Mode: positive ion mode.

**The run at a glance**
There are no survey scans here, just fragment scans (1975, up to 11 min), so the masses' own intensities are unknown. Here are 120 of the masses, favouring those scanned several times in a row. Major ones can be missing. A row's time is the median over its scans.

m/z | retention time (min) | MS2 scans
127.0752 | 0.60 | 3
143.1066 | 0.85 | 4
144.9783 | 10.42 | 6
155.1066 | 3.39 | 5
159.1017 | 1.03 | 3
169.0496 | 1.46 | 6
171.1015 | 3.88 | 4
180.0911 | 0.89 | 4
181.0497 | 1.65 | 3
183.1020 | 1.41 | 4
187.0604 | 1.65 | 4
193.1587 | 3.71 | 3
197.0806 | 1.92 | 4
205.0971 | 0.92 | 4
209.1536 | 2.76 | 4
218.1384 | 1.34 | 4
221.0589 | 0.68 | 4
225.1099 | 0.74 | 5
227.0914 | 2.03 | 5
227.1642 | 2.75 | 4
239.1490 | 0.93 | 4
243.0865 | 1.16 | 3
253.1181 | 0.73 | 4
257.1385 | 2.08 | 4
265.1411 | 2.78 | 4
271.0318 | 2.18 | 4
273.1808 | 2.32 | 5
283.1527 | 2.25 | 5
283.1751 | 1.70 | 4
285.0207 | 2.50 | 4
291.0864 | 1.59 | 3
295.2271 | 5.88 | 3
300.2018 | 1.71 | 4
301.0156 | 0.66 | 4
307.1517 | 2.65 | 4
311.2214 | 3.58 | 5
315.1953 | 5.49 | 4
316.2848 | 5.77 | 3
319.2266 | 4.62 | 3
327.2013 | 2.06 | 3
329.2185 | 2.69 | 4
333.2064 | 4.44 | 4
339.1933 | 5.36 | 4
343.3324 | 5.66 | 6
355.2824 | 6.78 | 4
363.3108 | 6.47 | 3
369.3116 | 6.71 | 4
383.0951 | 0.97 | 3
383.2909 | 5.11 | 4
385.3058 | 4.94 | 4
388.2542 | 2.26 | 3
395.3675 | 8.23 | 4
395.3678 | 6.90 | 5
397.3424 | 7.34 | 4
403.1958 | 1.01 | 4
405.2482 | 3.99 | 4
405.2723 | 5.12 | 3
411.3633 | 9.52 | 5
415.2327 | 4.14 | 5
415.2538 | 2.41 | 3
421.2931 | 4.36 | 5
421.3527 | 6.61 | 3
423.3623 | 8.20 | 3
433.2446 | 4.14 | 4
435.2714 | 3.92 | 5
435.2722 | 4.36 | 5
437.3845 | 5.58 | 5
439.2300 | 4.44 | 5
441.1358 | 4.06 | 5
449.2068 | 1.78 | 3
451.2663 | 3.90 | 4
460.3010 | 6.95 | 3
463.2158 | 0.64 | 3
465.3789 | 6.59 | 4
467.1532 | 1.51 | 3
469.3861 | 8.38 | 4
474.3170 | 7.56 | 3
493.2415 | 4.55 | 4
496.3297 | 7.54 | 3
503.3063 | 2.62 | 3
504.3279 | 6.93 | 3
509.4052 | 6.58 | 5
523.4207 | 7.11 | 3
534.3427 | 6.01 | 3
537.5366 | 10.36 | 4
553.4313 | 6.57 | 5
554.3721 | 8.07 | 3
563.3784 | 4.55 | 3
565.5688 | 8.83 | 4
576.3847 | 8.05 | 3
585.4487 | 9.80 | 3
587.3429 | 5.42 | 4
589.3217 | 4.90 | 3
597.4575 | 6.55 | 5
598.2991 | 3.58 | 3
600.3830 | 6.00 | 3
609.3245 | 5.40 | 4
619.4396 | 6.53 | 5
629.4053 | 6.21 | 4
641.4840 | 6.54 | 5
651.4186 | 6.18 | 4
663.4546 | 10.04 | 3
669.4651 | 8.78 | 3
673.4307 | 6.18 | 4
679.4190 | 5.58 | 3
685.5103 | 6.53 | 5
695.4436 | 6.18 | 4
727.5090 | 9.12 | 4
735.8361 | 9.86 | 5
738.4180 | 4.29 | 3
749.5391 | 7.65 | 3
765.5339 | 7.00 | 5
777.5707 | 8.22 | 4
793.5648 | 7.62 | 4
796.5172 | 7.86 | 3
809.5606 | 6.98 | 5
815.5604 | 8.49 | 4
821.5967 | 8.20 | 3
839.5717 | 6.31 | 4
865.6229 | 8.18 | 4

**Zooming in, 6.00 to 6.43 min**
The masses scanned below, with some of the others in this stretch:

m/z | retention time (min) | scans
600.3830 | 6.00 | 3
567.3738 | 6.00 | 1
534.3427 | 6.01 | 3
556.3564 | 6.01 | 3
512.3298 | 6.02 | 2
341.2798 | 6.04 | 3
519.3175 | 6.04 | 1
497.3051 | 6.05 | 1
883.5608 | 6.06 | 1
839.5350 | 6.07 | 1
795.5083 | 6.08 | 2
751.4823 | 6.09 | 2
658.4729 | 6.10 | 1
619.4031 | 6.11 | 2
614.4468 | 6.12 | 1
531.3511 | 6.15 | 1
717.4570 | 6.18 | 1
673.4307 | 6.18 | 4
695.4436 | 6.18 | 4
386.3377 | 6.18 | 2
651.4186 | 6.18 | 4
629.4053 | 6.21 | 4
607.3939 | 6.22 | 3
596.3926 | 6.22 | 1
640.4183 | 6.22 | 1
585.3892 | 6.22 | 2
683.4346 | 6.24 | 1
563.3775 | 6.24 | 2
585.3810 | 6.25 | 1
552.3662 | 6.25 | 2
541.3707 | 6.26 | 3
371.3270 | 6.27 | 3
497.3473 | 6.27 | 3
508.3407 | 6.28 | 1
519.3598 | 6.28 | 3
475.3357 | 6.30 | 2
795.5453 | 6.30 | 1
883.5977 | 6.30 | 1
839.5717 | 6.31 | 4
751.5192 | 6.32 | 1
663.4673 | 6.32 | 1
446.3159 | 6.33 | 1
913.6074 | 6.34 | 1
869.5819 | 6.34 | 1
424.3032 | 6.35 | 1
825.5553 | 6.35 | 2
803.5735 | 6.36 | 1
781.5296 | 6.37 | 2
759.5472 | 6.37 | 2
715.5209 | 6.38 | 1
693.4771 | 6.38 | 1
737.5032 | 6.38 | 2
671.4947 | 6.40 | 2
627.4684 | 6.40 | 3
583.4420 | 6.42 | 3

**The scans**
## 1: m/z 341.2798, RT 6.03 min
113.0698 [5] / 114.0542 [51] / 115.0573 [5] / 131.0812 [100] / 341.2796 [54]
C19H37N2O3+; most likely C19H36N2O3 as [M+H]+. No structure assigned. This scan alone may not settle the call.
Peak formulas, by exact mass: 341.2796 precursor; 131.0812 C5H11N2O2+; 114.0542 C5H8NO2+; 113.0698 C5H9N2O+

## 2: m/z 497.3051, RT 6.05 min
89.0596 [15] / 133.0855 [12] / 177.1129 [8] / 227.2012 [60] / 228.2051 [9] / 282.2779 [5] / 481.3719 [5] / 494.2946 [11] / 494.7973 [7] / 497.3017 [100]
Fragments with one fitting formula: 133.0855 C6H13O3+, 89.0596 C4H9O2+.

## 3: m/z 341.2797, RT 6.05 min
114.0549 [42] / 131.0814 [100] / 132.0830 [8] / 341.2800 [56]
C19H37N2O3+; most likely C19H36N2O3 as [M+H]+. No structure assigned.
Peak formulas, by exact mass: 341.2800 precursor; 131.0814 C5H11N2O2+; 114.0549 C5H8NO2+
Possible structures for C19H36N2O3 [M+H]+ (probability): CCCCCCCCCCCCCC(=O)NCCN1CCOC1=O (in silico) 0.16; something else 0.84

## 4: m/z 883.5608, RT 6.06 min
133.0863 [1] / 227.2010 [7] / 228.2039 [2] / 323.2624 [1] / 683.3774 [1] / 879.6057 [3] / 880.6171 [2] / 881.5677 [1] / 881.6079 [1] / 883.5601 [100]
Tentative composition C42H84NaO17+. Another ion of the same compound would help confirm this.

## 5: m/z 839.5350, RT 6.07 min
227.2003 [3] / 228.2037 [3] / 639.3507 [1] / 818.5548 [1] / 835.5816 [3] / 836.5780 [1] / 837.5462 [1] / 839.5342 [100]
Tentative composition C40H80NaO16+. Another ion of the same compound would help confirm this.

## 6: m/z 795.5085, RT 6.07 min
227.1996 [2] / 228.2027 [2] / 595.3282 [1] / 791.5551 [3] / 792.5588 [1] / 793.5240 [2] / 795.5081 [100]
The ion is C38H76NaO15+. Another ion of the same compound would help confirm this.

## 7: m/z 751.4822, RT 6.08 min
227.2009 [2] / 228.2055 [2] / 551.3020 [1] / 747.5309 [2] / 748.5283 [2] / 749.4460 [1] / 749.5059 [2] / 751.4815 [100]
Tentatively CCCCCCCCCCCC(=O)OCCOCCOCCOCCOCCOCCOCCOCCOCCOCCOCCOCCO or a related isomer (C36H72O14, [M+Na]+).

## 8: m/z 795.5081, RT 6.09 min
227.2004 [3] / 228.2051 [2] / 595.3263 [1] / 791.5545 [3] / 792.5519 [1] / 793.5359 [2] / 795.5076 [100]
The ion is C38H76NaO15+. Another ion of the same compound would help confirm this.

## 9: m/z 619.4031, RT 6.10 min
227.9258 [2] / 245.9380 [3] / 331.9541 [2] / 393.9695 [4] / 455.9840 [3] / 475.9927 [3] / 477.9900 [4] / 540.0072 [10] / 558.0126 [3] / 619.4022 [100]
Tentative composition C30H60NaO11+. This scan alone may not settle the call.

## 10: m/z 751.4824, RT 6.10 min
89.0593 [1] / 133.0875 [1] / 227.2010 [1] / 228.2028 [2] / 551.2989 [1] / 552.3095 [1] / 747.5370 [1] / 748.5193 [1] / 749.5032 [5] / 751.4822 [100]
Tentative composition C36H72NaO14+. This scan alone may not settle the call.

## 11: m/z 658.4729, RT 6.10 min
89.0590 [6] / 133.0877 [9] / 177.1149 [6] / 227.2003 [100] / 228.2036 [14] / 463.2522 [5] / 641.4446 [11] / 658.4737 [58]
Likely CCCCCCCCCCCC(=O)OCCOCCOCCOCCOCCOCCOCCOCCOCCOCCO or a close isomer (C32H64O12, [M+NH4]+).
Peak formulas, by exact mass: 658.4737 precursor; 641.4446 C32H65O12+ (loss of NH3); 227.2003 C14H27O2+; 89.0590 C4H9O2+

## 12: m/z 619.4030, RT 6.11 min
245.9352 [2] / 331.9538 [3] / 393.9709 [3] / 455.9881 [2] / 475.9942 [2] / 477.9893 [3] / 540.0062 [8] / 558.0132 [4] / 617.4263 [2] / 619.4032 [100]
Tentative composition C30H60NaO11+. This scan alone may not settle the call.

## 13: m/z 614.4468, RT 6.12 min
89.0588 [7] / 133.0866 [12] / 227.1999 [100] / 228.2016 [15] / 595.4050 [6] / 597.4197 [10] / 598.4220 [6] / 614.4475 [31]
Tentatively CCCCCCCCCCCC(=O)OCCOCCOCCOCCOCCOCCOCCOCCOCCO or a related isomer (C30H60O11, [M+NH4]+).
Peak formulas, by exact mass: 614.4475 precursor; 597.4197 C30H61O11+ (loss of NH3); 227.1999 C14H27O2+; 133.0866 C6H13O3+; 89.0588 C4H9O2+

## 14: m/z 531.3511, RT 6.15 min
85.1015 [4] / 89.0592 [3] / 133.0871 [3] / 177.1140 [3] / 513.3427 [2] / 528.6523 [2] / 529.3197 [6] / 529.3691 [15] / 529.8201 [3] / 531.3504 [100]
Tentative composition C26H52NaO9+. Another ion of the same compound would help confirm this.

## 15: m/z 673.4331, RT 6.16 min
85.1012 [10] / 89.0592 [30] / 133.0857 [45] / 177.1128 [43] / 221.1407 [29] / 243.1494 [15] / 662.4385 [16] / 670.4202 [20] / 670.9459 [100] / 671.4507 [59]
Fragments with one fitting formula: 133.0857 C6H13O3+, 89.0592 C4H9O2+, 85.1012 C6H13+.

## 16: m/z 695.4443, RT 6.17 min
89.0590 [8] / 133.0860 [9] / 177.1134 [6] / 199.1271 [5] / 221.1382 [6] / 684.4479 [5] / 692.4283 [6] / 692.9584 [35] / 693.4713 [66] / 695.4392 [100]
Fragments with one fitting formula: 133.0860 C6H13O3+, 89.0590 C4H9O2+.

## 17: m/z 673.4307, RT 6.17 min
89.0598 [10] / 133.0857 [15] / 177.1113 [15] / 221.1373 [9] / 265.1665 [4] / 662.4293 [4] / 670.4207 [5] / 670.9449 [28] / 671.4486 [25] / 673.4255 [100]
Fragments with one fitting formula: 133.0857 C6H13O3+, 89.0598 C4H9O2+.

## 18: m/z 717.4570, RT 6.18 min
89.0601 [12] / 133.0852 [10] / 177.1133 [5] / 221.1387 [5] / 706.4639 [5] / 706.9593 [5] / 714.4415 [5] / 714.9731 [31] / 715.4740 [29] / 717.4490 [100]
Fragments with one fitting formula: 89.0601 C4H9O2+.

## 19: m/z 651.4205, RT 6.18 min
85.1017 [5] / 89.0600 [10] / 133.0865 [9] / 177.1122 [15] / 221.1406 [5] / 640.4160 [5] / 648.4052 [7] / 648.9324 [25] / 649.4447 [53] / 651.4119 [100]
Fragments with one fitting formula: 89.0600 C4H9O2+, 85.1017 C6H13+.

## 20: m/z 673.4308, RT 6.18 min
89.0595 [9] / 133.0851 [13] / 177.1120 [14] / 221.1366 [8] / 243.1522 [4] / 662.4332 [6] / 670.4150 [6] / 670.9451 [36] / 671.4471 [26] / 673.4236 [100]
Fragments with one fitting formula: 89.0595 C4H9O2+.

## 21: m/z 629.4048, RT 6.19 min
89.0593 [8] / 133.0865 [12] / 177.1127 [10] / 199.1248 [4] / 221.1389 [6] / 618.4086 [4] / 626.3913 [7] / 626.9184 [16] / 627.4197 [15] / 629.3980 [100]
Fragments with one fitting formula: 89.0593 C4H9O2+.

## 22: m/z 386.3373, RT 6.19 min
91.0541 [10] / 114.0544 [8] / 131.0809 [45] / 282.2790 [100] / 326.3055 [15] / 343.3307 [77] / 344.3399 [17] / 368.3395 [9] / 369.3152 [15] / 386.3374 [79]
C21H44N3O3+; most likely C21H43N3O3 as [M+H]+. No structure assigned.
Peak formulas, by exact mass: 386.3374 precursor; 343.3307 C20H43N2O2+ (loss of HNCO); 326.3055 C20H40NO2+ (loss of CH4N2O); 282.2790 C18H36NO+; 131.0809 C5H11N2O2+; 114.0544 C5H8NO2+; 91.0541 C7H7+
Possible structures for C21H43N3O3 [M+H]+ (probability): CCCCCCCCCCCCCCCC(=O)NCCN(CCO)C(N)=O (in silico) 0.21; something else 0.79

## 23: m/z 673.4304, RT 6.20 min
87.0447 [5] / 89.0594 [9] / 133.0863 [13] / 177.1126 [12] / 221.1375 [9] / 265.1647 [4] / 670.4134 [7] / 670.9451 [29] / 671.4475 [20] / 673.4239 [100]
Fragments with one fitting formula: 133.0863 C6H13O3+, 89.0594 C4H9O2+.

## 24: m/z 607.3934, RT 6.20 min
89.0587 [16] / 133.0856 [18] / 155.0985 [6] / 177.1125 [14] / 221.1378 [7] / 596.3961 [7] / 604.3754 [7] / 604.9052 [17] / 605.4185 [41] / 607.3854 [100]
Fragments with one fitting formula: 133.0856 C6H13O3+.

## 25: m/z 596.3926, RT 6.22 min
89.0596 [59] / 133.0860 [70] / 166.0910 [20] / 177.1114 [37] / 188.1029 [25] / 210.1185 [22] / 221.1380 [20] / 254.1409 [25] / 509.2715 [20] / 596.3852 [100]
Fragments with one fitting formula: 133.0860 C6H13O3+, 89.0596 C4H9O2+.

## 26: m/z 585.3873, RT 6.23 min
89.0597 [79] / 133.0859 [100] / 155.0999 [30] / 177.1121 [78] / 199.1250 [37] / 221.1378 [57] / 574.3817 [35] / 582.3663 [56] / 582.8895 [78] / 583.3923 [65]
Fragments with one fitting formula: 133.0859 C6H13O3+, 89.0597 C4H9O2+.

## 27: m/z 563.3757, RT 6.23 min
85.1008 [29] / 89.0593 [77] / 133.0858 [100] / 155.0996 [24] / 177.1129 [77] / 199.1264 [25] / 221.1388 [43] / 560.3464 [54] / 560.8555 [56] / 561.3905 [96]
Fragments with one fitting formula: 133.0858 C6H13O3+, 89.0593 C4H9O2+, 85.1008 C6H13+.

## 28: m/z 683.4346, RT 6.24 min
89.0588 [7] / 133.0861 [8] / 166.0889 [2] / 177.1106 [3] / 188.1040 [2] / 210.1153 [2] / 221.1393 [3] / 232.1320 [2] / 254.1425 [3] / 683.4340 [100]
Tentative composition C37H63O11+. This scan alone may not settle the call.

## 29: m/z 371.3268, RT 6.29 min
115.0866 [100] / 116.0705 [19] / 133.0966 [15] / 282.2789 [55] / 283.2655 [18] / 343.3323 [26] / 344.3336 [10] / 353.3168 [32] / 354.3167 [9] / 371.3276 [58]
The ion is C21H43N2O3+.
Peak formulas, by exact mass: 371.3276 precursor; 353.3168 C21H41N2O2+ (loss of H2O); 343.3323 C20H43N2O2+ (loss of CO); 282.2789 C18H36NO+ (loss of C3H7NO2); 133.0966 C5H13N2O2+; 116.0705 C5H10NO2+; 115.0866 C5H11N2O+

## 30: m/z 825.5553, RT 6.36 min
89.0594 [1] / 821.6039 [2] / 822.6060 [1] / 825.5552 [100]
Tentative composition C40H82NaO15+. Another ion of the same compound would help confirm this.

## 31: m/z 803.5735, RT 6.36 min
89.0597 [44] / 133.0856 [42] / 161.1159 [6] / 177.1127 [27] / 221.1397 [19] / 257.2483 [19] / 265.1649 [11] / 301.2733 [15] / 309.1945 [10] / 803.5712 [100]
Tentatively CCCCCCCCCCCCOCCOCCOCCOCCOCCOCCOCCOCCOCCOCCOCCOCCOCCOCCO or a related isomer (C40H82O15, [M+H]+).
Peak formulas, by exact mass: 803.5712 precursor; 301.2733 C18H37O3+; 265.1649 C12H25O6+; 161.1159 C8H17O3+; 133.0856 C6H13O3+; 89.0597 C4H9O2+
Possible structures for C40H82O15 [M+H]+ (probability): CCCCCCCCCCCCOCCOCCOCCOCCOCCOCCOCCOCCOCCOCCOCCOCCOCCOCCO 0.38; something else 0.62

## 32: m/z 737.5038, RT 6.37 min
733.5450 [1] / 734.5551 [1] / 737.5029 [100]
Tentative composition C36H74NaO13+. This scan alone may not settle the call.

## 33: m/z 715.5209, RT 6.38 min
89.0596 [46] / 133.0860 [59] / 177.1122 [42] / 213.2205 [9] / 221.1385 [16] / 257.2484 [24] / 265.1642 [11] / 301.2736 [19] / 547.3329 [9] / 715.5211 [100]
C36H75O13+; most likely C36H74O13 as [M+H]+. No structure assigned.
Peak formulas, by exact mass: 715.5211 precursor; 547.3329 C24H51O13+; 301.2736 C18H37O3+; 265.1642 C12H25O6+; 221.1385 C10H21O5+; 213.2205 C14H29O+; 133.0860 C6H13O3+; 89.0596 C4H9O2+

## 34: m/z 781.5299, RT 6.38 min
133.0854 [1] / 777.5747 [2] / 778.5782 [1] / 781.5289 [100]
Tentative composition C38H78NaO14+. Another ion of the same compound would help confirm this.

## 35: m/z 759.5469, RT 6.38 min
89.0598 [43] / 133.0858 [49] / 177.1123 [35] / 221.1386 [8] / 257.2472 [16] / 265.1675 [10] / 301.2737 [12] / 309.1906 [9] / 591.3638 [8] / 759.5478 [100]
Tentatively CCCCCCCCCCCCOCCOCCOCCOCCOCCOCCOCCOCCOCCOCCOCCOCCOCCO or a related isomer (C38H78O14, [M+H]+).
Peak formulas, by exact mass: 759.5478 precursor; 309.1906 C14H29O7+; 301.2737 C18H37O3+; 257.2472 C16H33O2+; 221.1386 C10H21O5+; 133.0858 C6H13O3+; 89.0598 C4H9O2+
Possible structures for C38H78O14 [M+H]+ (probability): CCCCCCCCCCCCOCCOCCOCCOCCOCCOCCOCCOCCOCCOCCOCCOCCOCCO 0.38; something else 0.62

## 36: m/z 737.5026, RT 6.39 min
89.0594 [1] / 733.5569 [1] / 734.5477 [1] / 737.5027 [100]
Appears at about the same time as scan 33, and the two masses fit one molecule, C36H74O13, as [M+H]+ there and [M+Na]+ here. That would make the ion C36H74NaO13+.

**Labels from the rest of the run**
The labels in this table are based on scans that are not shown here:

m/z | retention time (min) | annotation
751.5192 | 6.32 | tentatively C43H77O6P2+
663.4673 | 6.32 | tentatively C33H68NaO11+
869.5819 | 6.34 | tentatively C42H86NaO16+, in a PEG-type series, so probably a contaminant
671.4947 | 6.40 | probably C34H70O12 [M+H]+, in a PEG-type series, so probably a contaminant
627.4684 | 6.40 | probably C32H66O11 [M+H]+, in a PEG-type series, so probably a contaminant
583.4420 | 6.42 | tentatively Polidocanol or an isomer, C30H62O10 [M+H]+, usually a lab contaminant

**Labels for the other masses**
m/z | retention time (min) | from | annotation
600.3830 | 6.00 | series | likely a PEG-type polymer or detergent, in a series with steps of C2H4O
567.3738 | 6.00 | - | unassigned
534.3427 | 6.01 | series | likely a PEG-type polymer or detergent, in a series with steps of C2H4O
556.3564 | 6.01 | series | likely a PEG-type polymer or detergent, in a series with steps of C2H4O
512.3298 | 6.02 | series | likely a PEG-type polymer or detergent, in a series with steps of C2H4O
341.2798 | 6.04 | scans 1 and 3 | probably C19H36N2O3 [M+H]+
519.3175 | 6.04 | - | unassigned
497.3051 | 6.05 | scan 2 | unassigned
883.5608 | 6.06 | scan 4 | tentatively C42H84NaO17+
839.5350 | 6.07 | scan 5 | tentatively C40H80NaO16+
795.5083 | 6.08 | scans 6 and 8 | probably C38H76NaO15+
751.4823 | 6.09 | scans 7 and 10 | tentatively CCCCCCCCCCCC(=O)OCCOCCOCCOCCOCCOCCOCCOCCOCCOCCOCCOCCO or an isomer, C36H72O14 [M+Na]+, usually a lab contaminant
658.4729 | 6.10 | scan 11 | likely CCCCCCCCCCCC(=O)OCCOCCOCCOCCOCCOCCOCCOCCOCCOCCO or an isomer, C32H64O12 [M+NH4]+, usually a lab contaminant
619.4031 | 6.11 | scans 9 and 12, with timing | probably [M+Na]+ of the molecule that gives 614.4468 (tentatively CCCCCCCCCCCC(=O)OCCOCCOCCOCCOCCOCCOCCOCCOCCO or an isomer), usually a lab contaminant
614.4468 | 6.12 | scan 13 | tentatively CCCCCCCCCCCC(=O)OCCOCCOCCOCCOCCOCCOCCOCCOCCO or an isomer, C30H60O11 [M+NH4]+, usually a lab contaminant
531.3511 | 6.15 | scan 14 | tentatively C26H52NaO9+
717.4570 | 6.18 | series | likely a PEG-type polymer or detergent, in a series with steps of C2H4O
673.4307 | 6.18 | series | likely a PEG-type polymer or detergent, in a series with steps of C2H4O
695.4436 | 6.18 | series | likely a PEG-type polymer or detergent, in a series with steps of C2H4O
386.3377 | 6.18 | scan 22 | probably C21H43N3O3 [M+H]+
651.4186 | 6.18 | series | likely a PEG-type polymer or detergent, in a series with steps of C2H4O
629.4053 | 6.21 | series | likely a PEG-type polymer or detergent, in a series with steps of C2H4O
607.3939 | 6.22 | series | likely a PEG-type polymer or detergent, in a series with steps of C2H4O
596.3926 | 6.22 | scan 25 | unassigned
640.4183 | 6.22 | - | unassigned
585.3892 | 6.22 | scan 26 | unassigned
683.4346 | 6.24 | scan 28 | tentatively C37H63O11+
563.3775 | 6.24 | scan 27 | unassigned
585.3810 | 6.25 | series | likely a PEG-type polymer or detergent, in a series with steps of C2H4O
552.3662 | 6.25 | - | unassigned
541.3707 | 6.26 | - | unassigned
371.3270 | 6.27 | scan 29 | C21H43N2O3+
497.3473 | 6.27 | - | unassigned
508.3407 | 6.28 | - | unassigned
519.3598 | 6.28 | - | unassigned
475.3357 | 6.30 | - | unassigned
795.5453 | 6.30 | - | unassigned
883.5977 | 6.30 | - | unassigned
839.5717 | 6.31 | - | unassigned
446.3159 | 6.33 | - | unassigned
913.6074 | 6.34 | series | likely a PEG-type polymer or detergent, in a series with steps of C2H4O
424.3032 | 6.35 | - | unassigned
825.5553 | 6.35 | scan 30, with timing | probably [M+Na]+ of the molecule that gives 803.5735 (C40H82O15), usually a lab contaminant
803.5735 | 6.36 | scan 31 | tentatively CCCCCCCCCCCCOCCOCCOCCOCCOCCOCCOCCOCCOCCOCCOCCOCCOCCOCCO or an isomer, C40H82O15 [M+H]+, usually a lab contaminant
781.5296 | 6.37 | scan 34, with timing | probably [M+Na]+ of the molecule that gives 759.5472 (C38H78O14), usually a lab contaminant
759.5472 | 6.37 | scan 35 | tentatively CCCCCCCCCCCCOCCOCCOCCOCCOCCOCCOCCOCCOCCOCCOCCOCCOCCO or an isomer, C38H78O14 [M+H]+, usually a lab contaminant
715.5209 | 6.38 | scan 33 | probably C36H74O13 [M+H]+, in a PEG-type series, so probably a contaminant
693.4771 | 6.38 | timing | probably [M+Na]+ of the molecule that gives 671.4947 (C34H70O12), in a PEG-type series, so probably a contaminant
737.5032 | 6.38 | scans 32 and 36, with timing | probably [M+Na]+ of the molecule that gives 715.5209 (C36H74O13), in a PEG-type series, so probably a contaminant

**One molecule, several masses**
- At 6.12 min, 2 masses probably come from one molecule, tentatively CCCCCCCCCCCC(=O)OCCOCCOCCOCCOCCOCCOCCOCCOCCO or an isomer (C30H60O11), usually a lab contaminant: 614.4468 [M+NH4]+ and 619.4031 [M+Na]+.
- At 6.36 min, 2 masses probably come from one molecule, tentatively CCCCCCCCCCCCOCCOCCOCCOCCOCCOCCOCCOCCOCCOCCOCCOCCOCCOCCO or an isomer (C40H82O15), usually a lab contaminant: 803.5735 [M+H]+ and 825.5553 [M+Na]+.
- At 6.37 min, 2 masses probably come from one molecule, tentatively CCCCCCCCCCCCOCCOCCOCCOCCOCCOCCOCCOCCOCCOCCOCCOCCOCCO or an isomer (C38H78O14), usually a lab contaminant: 759.5472 [M+H]+ and 781.5296 [M+Na]+.
- At 6.38 min, 2 masses probably come from one molecule, C36H74O13, in a PEG-type series, so probably a contaminant: 715.5209 [M+H]+ and 737.5032 [M+Na]+.
- At 6.40 min, 2 masses probably come from one molecule, C34H70O12, in a PEG-type series, so probably a contaminant: 671.4947 [M+H]+ and 693.4771 [M+Na]+.